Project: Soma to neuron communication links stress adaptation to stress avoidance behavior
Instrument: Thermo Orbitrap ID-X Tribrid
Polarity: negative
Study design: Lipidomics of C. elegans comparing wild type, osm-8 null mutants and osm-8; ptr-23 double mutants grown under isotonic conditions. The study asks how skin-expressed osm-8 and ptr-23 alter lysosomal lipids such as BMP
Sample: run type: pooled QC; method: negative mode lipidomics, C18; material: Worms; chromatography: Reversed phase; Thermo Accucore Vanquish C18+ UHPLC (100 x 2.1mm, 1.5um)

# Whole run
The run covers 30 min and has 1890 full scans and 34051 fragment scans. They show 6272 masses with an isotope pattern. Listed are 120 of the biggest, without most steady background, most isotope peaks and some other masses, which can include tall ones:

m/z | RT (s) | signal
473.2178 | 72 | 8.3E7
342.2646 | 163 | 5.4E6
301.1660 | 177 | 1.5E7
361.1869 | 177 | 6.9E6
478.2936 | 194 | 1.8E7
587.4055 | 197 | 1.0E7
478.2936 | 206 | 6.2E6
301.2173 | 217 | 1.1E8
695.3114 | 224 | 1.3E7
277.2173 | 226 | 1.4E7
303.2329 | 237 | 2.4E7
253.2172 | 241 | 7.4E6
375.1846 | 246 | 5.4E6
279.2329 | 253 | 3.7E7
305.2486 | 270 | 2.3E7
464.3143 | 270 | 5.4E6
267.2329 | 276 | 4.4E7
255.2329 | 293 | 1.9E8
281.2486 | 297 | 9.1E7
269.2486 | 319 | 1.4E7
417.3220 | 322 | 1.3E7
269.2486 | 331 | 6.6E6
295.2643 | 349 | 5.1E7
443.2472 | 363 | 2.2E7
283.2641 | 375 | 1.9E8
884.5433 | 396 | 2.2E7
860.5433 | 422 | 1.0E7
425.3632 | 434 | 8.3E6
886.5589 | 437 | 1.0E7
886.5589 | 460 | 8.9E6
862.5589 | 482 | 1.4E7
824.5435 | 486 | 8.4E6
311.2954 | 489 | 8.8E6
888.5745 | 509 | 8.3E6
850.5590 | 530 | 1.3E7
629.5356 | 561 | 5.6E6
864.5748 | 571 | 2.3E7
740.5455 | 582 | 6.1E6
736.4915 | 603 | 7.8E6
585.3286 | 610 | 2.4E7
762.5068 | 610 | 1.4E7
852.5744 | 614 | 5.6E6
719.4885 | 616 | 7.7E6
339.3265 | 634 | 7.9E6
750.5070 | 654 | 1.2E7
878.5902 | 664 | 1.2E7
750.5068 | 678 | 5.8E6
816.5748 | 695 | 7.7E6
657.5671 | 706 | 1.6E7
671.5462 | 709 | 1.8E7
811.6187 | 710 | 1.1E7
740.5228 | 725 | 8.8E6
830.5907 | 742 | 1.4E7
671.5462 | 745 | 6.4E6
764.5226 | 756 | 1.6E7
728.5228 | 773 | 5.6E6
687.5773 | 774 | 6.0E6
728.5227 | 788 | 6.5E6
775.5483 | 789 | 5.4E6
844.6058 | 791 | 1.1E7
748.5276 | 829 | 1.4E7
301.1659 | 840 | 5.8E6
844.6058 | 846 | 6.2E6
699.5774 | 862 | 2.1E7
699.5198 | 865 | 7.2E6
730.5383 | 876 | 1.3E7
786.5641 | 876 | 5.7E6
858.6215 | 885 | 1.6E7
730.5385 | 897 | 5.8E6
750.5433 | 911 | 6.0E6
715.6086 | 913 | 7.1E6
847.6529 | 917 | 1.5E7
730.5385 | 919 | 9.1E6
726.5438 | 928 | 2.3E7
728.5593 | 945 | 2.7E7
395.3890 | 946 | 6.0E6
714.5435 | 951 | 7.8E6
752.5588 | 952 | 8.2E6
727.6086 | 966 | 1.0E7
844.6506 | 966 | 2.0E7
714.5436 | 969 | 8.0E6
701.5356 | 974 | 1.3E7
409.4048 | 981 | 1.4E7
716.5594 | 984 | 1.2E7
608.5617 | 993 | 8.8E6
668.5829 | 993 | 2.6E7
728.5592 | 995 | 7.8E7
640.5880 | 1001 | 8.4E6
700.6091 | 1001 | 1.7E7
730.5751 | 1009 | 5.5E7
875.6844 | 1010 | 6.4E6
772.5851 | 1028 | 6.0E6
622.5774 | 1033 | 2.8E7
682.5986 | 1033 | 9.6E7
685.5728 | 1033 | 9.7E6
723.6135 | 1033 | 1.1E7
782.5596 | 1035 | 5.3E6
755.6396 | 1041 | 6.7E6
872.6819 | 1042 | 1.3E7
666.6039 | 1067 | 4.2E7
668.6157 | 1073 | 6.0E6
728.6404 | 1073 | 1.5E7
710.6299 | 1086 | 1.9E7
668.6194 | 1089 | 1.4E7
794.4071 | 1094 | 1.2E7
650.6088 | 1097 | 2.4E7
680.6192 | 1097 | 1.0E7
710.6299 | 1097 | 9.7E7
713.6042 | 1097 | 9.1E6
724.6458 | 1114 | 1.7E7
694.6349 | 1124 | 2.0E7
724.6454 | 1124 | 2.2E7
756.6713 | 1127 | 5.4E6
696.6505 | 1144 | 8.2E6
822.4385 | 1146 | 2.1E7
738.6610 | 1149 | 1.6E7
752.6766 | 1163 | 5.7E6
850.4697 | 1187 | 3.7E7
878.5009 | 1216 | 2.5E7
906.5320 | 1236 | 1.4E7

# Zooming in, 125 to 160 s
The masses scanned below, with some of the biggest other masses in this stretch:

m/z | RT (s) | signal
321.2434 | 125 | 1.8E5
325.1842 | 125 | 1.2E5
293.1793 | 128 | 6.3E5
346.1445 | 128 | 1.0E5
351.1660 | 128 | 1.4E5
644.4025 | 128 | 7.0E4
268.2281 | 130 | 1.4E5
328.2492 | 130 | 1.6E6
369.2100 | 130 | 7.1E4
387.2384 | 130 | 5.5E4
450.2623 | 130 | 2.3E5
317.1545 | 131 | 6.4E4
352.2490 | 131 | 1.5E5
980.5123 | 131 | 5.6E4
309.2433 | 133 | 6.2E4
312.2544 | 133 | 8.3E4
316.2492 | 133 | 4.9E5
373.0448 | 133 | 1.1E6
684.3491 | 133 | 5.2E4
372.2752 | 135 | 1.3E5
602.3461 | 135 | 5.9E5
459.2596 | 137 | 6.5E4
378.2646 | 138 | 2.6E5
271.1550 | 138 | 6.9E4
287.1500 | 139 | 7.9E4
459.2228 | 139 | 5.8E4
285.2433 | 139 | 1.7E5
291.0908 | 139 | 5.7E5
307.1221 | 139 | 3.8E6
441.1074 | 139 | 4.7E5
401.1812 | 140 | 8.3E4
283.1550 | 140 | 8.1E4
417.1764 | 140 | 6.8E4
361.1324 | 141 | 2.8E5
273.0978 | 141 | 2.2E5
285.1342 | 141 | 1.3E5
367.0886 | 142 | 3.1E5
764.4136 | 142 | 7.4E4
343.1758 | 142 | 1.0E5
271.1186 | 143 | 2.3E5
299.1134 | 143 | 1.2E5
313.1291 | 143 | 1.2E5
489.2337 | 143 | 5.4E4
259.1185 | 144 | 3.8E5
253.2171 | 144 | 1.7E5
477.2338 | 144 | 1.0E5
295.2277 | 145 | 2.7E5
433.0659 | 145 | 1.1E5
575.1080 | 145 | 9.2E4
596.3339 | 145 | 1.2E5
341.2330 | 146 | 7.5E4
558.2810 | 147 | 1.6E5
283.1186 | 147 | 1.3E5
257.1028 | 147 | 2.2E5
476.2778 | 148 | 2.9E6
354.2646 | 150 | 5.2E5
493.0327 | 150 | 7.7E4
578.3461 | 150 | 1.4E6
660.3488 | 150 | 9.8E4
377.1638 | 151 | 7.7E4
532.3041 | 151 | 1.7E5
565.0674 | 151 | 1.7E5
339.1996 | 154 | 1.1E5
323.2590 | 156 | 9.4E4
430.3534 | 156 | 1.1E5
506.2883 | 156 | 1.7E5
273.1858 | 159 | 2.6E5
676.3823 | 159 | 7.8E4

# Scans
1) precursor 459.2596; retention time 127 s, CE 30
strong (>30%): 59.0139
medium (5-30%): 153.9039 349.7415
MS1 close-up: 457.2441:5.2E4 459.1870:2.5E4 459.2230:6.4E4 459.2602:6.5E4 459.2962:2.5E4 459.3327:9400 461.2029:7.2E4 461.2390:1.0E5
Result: Tentative composition C23H39O9-. Another ion of the same compound would help confirm this. The spectrum may be mixed.

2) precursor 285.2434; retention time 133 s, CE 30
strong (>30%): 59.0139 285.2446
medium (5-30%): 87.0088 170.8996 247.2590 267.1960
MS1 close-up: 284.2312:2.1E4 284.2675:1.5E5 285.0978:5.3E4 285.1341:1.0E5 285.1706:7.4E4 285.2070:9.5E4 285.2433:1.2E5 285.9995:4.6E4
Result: Tentative composition C17H33O3-. A better scan would help confirm this. The spectrum may be mixed.

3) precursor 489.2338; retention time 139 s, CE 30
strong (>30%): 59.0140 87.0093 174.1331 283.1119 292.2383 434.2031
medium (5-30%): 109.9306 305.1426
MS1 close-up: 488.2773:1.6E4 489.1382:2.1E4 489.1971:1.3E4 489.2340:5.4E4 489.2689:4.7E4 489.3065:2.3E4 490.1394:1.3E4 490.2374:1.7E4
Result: Tentative composition C23H37O11-. A better scan would help confirm this. The spectrum may be mixed.

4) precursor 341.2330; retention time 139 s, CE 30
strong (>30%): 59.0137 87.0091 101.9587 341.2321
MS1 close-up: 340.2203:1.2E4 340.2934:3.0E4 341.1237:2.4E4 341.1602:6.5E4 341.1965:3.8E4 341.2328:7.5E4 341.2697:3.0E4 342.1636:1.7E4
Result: Tentative composition C19H33O5-. The spectrum may be mixed.

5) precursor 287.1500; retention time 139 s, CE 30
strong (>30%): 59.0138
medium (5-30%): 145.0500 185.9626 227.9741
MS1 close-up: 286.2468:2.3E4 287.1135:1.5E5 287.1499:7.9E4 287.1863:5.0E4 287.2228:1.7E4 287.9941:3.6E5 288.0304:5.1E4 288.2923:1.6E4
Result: Tentative composition C14H23O6-. The spectrum may be mixed.

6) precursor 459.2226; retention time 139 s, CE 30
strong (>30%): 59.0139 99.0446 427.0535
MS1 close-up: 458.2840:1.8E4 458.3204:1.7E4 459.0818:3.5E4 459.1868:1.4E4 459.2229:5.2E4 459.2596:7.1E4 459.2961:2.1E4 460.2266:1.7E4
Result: Tentative composition C22H35O10-. A better scan would help confirm this. The spectrum may be mixed.

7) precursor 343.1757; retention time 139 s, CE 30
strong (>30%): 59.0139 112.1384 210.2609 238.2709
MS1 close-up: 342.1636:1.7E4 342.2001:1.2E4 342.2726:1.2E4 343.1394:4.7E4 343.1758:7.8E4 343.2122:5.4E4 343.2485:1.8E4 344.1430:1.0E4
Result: The ion is C17H27O7-. Some main peaks are unassigned, so the spectrum may be mixed. The spectrum may be mixed.

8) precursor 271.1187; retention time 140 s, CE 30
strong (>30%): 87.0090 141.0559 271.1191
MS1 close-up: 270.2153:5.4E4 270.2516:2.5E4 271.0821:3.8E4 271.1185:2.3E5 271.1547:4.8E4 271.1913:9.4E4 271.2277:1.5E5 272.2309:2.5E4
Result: The ion is C13H19O6-. A better scan would help confirm this. The spectrum may be mixed.

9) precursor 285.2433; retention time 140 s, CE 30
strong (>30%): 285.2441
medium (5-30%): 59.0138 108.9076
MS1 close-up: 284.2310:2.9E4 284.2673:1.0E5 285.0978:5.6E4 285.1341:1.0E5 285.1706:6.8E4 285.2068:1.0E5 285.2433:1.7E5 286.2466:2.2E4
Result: The ion is C17H33O3-. A better scan would help confirm this. The spectrum may be mixed.

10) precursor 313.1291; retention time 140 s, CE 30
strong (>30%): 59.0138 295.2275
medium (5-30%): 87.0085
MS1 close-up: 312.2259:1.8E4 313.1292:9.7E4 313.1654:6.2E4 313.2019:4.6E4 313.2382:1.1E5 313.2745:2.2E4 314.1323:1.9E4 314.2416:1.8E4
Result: Tentative composition C15H21O7-. A better scan would help confirm this. The spectrum may be mixed.

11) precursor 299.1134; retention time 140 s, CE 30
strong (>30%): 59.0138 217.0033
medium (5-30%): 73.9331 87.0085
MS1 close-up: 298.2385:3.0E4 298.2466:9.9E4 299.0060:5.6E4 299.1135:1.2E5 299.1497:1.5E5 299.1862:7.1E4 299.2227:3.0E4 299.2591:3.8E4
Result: Tentative composition C14H19O7-. Another ion of the same compound would help confirm this. The spectrum may be mixed.

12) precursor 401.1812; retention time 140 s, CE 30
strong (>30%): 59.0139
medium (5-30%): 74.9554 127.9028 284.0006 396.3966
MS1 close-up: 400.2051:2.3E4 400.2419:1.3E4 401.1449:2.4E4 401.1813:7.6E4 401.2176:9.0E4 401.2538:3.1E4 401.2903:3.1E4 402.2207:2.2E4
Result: Tentative composition C19H29O9-. The spectrum may be mixed.

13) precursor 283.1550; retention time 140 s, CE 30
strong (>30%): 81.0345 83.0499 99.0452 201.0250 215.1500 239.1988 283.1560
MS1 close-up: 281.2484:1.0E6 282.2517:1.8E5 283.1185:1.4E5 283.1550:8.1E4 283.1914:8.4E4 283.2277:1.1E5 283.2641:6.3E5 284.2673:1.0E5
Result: Tentative composition C15H23O5-. A better scan would help confirm this. The spectrum may be mixed.

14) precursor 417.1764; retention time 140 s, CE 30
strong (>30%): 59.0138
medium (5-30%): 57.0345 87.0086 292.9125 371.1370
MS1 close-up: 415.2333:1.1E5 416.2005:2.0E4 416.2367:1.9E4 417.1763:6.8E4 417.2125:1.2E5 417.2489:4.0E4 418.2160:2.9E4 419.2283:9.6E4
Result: Tentative composition C19H29O10-. The spectrum may be mixed.

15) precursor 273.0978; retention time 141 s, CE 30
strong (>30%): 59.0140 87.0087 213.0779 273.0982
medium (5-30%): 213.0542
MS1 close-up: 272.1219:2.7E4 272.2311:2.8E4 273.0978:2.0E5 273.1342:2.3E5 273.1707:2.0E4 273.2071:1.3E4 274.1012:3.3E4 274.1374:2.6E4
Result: Mass differences fit C2H4O2 to 213.0779. The ion is C12H17O7-. The spectrum may be mixed.

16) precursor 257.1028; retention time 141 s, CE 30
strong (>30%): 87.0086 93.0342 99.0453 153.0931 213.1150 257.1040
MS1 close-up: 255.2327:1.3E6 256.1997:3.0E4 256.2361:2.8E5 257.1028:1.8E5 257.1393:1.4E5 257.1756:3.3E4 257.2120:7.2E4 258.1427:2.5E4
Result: Tentative composition C12H17O6-. The spectrum may be mixed.
Candidates for C12H18O6 [M-H]-, with the chance of each: Hexylitaconic acid E, C=C(C(=O)O)C(CCCCCOC(C)=O)C(=O)O 0.07; CC1(C)C(=O)C1(O)C1(O)C(C)(C)C1(O)C(O)C=O 0.03; not listed 0.90

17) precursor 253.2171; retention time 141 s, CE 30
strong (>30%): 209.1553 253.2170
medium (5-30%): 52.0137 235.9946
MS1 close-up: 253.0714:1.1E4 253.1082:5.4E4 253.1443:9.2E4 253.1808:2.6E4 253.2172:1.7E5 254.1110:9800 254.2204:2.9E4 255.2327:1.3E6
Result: Likely formula C16H30O2 ([M-H]-, ion C16H29O2-). The spectrum may be mixed.

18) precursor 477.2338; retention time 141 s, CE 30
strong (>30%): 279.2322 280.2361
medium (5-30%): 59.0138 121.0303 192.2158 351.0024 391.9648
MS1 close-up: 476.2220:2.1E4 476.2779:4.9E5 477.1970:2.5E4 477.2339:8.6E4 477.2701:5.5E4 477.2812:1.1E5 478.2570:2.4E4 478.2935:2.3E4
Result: Tentative composition C22H37O11-. A better scan would help confirm this. Some main peaks are unassigned, so the spectrum may be mixed. The spectrum may be mixed.

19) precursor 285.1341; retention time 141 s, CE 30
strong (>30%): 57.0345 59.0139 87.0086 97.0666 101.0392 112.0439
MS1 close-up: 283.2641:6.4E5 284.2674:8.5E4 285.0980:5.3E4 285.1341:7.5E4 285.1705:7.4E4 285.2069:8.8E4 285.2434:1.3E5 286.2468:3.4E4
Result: Tentative composition C14H21O6-. The spectrum may be mixed.

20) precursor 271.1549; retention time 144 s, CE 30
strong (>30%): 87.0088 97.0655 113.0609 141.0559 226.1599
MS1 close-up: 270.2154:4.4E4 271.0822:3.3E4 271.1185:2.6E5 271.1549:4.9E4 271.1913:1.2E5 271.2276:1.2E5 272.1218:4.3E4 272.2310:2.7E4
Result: The ion is C14H23O5-.

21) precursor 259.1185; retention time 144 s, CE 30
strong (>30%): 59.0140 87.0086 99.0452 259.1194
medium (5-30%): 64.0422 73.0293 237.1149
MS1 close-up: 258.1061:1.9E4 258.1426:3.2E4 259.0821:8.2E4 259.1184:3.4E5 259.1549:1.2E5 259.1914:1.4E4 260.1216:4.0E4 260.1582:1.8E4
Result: The ion is C12H19O6-.

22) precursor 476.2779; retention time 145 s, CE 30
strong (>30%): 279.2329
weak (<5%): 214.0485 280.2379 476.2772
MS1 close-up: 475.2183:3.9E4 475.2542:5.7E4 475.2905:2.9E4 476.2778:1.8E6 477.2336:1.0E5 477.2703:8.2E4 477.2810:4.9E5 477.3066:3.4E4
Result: Likely formula C23H44NO7P ([M-H]-, ion C23H43NO7P-). Likely class: Glycerophospholipids.

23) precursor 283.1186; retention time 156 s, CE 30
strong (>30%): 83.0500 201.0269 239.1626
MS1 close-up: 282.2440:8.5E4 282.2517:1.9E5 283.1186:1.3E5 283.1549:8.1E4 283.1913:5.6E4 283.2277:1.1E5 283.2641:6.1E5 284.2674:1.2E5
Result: Tentative composition C14H19O6-. A better scan would help confirm this. The spectrum may be mixed.

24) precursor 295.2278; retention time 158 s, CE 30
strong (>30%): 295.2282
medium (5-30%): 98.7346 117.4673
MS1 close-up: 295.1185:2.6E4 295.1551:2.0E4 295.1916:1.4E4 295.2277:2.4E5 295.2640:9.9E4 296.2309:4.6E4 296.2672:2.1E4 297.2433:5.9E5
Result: Tentative composition C18H31O3-. A better scan would help confirm this.

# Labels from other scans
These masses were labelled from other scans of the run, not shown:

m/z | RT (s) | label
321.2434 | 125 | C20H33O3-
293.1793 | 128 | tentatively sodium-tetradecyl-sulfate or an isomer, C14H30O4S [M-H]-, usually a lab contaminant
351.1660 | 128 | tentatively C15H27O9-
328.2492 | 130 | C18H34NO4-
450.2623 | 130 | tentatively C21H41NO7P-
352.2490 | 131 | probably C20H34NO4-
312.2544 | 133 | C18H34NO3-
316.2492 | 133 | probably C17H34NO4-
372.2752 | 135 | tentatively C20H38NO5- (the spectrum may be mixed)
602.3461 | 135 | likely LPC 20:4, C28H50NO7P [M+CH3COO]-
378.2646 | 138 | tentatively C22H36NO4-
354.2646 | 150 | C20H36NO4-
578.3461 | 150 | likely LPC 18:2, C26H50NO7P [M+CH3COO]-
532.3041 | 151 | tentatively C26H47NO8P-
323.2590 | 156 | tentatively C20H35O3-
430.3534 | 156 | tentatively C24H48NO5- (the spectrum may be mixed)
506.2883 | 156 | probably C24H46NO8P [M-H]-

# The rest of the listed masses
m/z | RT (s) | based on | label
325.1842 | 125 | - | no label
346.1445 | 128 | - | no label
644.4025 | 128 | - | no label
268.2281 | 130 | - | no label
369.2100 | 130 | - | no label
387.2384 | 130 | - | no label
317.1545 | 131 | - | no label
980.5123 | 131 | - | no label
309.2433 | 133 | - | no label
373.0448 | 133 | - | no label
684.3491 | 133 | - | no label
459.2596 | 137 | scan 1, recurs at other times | tentatively C23H39O9- (the spectrum may be mixed) (perhaps background, or a peak's tail)
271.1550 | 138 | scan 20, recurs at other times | C14H23O5- (perhaps background, or a peak's tail)
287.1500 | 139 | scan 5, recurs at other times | tentatively C14H23O6- (the spectrum may be mixed) (perhaps background, or a peak's tail)
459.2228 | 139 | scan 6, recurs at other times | tentatively C22H35O10- (the spectrum may be mixed) (perhaps background, or a peak's tail)
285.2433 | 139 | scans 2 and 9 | tentatively C17H33O3- (the spectrum may be mixed)
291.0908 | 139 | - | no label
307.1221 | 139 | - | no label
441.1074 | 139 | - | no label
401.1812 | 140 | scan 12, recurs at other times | tentatively C19H29O9- (the spectrum may be mixed) (perhaps background, or a peak's tail)
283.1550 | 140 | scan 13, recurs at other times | tentatively C15H23O5- (the spectrum may be mixed) (perhaps background, or a peak's tail)
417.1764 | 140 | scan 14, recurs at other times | tentatively C19H29O10- (the spectrum may be mixed) (perhaps background, or a peak's tail)
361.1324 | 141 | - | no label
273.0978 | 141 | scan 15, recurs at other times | C12H17O7- (the spectrum may be mixed) (perhaps background, or a peak's tail)
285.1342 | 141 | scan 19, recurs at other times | tentatively C14H21O6- (the spectrum may be mixed) (perhaps background, or a peak's tail)
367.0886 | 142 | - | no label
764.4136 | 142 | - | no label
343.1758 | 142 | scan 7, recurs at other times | probably C17H27O7- (the spectrum may be mixed) (perhaps background, or a peak's tail)
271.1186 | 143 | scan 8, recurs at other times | probably C13H19O6- (the spectrum may be mixed) (perhaps background, or a peak's tail)
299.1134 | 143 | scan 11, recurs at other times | tentatively C14H19O7- (the spectrum may be mixed) (perhaps background, or a peak's tail)
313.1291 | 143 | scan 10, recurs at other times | tentatively C15H21O7- (the spectrum may be mixed) (perhaps background, or a peak's tail)
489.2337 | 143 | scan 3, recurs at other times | tentatively C23H37O11- (the spectrum may be mixed) (perhaps background, or a peak's tail)
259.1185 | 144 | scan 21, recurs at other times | C12H19O6- (perhaps background, or a peak's tail)
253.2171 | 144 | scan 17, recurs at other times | probably C16H30O2 [M-H]- (the spectrum may be mixed) (perhaps background, or a peak's tail)
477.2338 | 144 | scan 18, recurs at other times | tentatively C22H37O11- (the spectrum may be mixed) (perhaps background, or a peak's tail)
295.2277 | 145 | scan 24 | tentatively C18H31O3-
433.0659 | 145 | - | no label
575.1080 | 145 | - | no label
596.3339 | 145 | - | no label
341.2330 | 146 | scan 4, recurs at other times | tentatively C19H33O5- (the spectrum may be mixed) (perhaps background, or a peak's tail)
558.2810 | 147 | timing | probably [M-H+CH3COONa]- of the molecule that gives 476.2778 (C23H44NO7P)
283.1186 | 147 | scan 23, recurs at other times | tentatively C14H19O6- (the spectrum may be mixed) (perhaps background, or a peak's tail)
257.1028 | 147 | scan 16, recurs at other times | tentatively C12H17O6- (the spectrum may be mixed) (perhaps background, or a peak's tail)
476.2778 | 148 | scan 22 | probably C23H44NO7P [M-H]-
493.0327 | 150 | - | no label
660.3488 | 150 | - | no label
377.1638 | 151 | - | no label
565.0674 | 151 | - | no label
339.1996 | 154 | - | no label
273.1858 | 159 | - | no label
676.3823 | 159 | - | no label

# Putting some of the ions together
- At 148 s, 2 masses probably come from one molecule, C23H44NO7P: 476.2778 [M-H]- and 558.2810 [M-H+CH3COONa]-.